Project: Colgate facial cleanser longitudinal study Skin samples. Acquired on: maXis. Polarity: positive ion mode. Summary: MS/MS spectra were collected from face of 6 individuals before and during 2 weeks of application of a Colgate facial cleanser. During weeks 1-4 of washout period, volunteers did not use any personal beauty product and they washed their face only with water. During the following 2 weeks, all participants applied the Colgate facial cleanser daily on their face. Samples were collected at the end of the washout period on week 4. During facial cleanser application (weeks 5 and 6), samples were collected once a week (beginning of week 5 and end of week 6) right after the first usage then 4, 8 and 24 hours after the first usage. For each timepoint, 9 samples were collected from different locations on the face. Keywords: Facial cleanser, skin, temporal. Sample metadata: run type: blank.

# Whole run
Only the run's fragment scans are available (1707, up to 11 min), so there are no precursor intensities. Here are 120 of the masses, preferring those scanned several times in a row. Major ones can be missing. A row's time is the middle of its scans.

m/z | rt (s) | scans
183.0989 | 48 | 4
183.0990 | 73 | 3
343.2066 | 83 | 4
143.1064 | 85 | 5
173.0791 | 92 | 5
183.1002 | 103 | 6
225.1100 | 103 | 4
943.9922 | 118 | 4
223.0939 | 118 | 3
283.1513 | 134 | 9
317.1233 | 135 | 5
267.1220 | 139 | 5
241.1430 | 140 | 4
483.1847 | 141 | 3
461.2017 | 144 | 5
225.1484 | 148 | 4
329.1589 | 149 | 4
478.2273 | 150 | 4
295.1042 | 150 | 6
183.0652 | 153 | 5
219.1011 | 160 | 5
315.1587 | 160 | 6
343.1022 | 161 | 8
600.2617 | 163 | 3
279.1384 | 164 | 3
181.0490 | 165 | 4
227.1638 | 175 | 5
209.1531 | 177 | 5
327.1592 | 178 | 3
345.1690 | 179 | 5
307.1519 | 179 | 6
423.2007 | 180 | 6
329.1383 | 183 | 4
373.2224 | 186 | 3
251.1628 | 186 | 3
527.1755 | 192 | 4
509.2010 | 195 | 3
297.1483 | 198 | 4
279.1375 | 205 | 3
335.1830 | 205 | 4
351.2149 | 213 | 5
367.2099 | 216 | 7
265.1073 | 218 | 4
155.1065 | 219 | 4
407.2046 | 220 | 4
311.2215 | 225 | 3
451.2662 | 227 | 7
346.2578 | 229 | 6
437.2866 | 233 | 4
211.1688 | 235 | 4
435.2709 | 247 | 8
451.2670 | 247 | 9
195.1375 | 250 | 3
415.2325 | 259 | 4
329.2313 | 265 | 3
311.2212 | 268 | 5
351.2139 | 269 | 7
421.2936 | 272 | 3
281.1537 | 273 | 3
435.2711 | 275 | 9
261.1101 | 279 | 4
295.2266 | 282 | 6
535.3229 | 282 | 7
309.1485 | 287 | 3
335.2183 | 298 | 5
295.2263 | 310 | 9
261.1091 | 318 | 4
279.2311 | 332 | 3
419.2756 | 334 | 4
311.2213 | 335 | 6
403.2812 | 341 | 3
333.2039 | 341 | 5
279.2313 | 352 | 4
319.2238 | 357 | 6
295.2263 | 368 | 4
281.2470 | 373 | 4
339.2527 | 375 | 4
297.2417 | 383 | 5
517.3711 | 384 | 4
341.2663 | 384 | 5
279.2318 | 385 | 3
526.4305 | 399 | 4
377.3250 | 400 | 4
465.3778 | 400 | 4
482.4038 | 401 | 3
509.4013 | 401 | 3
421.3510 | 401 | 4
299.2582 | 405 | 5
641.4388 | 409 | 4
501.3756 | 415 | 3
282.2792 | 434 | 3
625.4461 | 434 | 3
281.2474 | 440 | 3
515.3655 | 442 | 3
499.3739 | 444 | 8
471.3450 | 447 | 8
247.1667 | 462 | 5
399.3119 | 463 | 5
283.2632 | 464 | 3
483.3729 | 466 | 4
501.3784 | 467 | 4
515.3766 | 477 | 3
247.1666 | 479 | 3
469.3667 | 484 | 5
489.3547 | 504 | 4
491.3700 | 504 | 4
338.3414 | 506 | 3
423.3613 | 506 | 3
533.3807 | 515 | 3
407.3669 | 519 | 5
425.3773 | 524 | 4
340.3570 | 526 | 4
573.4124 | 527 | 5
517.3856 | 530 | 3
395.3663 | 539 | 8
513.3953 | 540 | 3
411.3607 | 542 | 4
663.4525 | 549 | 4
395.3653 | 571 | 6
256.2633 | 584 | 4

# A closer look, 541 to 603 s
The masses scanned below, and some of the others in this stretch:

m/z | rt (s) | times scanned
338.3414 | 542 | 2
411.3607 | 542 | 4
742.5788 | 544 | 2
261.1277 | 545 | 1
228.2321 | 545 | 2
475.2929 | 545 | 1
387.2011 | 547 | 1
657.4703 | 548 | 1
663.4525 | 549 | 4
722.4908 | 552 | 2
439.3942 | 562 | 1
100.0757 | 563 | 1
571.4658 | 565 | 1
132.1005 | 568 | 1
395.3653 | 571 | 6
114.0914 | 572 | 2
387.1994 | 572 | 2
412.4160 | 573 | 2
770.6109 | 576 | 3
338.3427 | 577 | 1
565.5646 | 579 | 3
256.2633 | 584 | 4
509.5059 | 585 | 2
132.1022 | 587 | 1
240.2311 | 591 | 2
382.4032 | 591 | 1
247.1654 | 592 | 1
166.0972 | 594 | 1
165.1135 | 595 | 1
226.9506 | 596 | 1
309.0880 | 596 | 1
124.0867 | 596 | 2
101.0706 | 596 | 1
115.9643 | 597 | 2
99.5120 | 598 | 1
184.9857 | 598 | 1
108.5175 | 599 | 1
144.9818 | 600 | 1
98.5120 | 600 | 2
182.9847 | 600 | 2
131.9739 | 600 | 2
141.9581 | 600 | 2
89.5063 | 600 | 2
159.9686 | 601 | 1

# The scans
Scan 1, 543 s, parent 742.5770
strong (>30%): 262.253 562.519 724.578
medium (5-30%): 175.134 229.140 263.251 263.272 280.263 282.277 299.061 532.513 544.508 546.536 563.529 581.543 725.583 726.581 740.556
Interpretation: C42H80NO9+; most likely C42H79NO9 as [M+H]+. No structure assigned. Likely class: Sphingolipids.
Peaks:
562.519 = C36H68NO3+
544.508 = C36H66NO2+
282.277 = C18H36NO+
280.263 = C18H34NO+
263.272 = C19H35+
262.253 = C18H32N+

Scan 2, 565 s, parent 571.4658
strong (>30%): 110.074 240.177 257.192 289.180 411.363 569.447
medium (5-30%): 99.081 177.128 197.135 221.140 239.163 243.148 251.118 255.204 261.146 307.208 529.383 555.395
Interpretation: Ion formula probably C37H63O4+. This scan alone may not settle the call.

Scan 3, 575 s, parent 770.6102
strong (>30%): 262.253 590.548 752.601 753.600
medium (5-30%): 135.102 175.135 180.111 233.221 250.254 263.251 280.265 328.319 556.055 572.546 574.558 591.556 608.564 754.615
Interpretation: C44H84NO9+; most likely C44H83NO9 as [M+H]+. No structure assigned. Likely class: Sphingolipids.
Peaks:
752.601 = C44H82NO8+ (H2O lost)
608.564 = C38H74NO4+
590.548 = C38H72NO3+
574.558 = C38H72NO2+
328.319 = C20H42NO2+
280.265 = C18H34NO+
262.253 = C18H32N+
250.254 = C17H32N+
135.102 = C6H15O3+

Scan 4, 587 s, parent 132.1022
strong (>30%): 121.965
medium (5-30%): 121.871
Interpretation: The ion is C6H14NO2+. This scan alone may not settle the call. Some main peaks are unassigned, so the spectrum may be mixed.

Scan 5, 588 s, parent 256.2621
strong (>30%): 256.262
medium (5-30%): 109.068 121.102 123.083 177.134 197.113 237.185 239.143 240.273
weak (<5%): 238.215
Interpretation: Ion formula probably C16H34NO+. This scan alone may not settle the call.

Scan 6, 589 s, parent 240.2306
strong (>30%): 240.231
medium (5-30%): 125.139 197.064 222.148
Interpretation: Ion formula probably C15H30NO+. This scan alone may not settle the call.

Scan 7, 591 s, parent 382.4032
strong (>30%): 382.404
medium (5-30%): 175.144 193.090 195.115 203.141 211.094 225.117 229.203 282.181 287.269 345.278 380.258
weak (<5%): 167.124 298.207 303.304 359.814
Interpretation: Ion formula probably C25H52NO+. Another ion of the same compound would help confirm this.

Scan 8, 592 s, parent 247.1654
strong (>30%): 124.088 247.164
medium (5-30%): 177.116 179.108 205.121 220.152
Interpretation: The ion is C12H19N6+. This scan alone may not settle the call.
Peaks:
247.164 = C12H19N6+ (precursor)
205.121 = C9H13N6+ (C3H6 lost)
124.088 = C6H10N3+

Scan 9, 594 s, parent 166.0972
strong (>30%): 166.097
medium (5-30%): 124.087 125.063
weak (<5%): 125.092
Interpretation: C8H12N3O+; most likely C8H11N3O as [M+H]+. No structure assigned.
Structure candidates for C8H11N3O [M+H]+, most likely first:
0.05 CC(=O)Nc1ccc(C)c(N)n1 (in silico)
0.04 CC(=O)Nc1cc(C)cc(N)n1 (in silico)
0.03 CC(=O)Nc1nc(N)ccc1C (in silico)
0.88 not listed
Peaks:
166.097 = C8H12N3O+ (precursor)
124.087 = C6H10N3+ (C2H2O lost)

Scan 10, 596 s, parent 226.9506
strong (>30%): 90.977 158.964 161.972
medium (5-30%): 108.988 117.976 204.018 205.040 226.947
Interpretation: Reads as salt cluster ion.

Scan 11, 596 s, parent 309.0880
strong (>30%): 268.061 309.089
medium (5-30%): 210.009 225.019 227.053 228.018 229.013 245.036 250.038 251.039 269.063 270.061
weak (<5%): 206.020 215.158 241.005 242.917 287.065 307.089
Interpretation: Ion formula probably C17H14ClN4+. This scan alone may not settle the call.
Peaks:
309.089 = C17H14ClN4+ (precursor)
268.061 = C15H11ClN3+ (C2H3N lost)
251.039 = C15H8ClN2+ (C2H6N2 lost)
225.019 = C13H6ClN2+ (C4H8N2 lost)

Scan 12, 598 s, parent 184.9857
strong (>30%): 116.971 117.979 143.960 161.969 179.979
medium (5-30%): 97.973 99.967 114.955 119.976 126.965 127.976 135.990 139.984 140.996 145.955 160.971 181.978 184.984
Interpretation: Reads as inorganic or metal-containing ion.

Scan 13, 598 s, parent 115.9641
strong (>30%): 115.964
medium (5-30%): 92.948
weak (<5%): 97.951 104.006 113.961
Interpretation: Reads as inorganic or metal-containing ion. This scan alone may not settle the call.

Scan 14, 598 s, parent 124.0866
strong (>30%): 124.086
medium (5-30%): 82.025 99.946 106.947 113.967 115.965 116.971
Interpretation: Reads as inorganic or metal-containing ion.

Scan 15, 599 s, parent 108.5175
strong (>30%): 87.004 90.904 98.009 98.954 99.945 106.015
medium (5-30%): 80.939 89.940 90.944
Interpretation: Reads as inorganic or metal-containing ion. This scan alone may not settle the call.

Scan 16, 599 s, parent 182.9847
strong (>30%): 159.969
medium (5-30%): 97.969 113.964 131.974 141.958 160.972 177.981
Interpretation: Reads as inorganic or metal-containing ion.

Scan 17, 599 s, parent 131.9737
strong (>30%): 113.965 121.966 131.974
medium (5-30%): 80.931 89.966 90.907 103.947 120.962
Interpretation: Reads as inorganic or metal-containing ion.

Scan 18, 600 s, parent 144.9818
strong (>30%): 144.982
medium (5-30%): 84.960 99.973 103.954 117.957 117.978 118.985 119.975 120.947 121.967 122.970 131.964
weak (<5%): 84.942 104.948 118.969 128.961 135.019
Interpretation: Ion formula probably C5H2N2NaS+. This scan alone may not settle the call.

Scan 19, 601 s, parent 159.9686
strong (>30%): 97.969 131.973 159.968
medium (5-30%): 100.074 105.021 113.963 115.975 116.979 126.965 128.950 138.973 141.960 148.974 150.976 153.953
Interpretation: Neutral losses: CO to 131.973, CH2O2 to 113.963.

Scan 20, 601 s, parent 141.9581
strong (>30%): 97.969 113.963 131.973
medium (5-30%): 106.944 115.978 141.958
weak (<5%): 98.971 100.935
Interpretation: Reads as inorganic or metal-containing ion.

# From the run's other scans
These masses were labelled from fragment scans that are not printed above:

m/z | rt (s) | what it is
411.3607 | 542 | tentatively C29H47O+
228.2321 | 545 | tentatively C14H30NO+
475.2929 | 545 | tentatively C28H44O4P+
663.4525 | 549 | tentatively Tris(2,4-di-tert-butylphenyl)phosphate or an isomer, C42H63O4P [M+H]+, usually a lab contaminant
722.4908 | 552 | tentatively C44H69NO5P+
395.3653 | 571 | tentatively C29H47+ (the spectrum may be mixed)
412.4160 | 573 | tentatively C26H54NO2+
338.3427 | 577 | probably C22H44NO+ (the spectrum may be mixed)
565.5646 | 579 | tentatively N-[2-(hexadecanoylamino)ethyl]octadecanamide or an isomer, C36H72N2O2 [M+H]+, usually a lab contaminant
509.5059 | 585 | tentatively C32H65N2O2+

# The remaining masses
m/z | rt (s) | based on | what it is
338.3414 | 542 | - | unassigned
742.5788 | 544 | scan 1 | probably C42H79NO9 [M+H]+
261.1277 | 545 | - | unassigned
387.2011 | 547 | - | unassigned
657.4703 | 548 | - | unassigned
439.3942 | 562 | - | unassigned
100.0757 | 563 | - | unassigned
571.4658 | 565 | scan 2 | tentatively C37H63O4+
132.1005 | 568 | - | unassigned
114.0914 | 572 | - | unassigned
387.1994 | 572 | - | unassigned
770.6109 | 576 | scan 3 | probably C44H83NO9 [M+H]+
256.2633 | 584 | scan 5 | tentatively C16H34NO+
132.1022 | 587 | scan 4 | probably C6H14NO2+ (the spectrum may be mixed)
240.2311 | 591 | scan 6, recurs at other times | tentatively C15H30NO+ (perhaps background, or a peak's tail)
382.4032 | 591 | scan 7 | tentatively C25H52NO+
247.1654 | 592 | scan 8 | probably C12H19N6+
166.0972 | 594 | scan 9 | probably C8H11N3O [M+H]+
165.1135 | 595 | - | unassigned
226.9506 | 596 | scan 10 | probably a salt cluster ion
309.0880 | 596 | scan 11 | tentatively C17H14ClN4+
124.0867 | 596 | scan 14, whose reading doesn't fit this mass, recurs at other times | unassigned (perhaps background, or a peak's tail)
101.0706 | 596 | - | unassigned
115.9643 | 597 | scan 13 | probably an inorganic or metal-containing ion
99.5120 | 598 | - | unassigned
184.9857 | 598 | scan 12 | probably an inorganic or metal-containing ion
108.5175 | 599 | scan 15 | probably an inorganic or metal-containing ion
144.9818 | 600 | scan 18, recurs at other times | tentatively C5H2N2NaS+ (perhaps background, or a peak's tail)
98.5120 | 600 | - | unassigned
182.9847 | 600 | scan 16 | probably an inorganic or metal-containing ion
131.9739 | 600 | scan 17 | probably an inorganic or metal-containing ion
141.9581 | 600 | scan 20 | probably an inorganic or metal-containing ion
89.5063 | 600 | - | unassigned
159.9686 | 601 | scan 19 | unassigned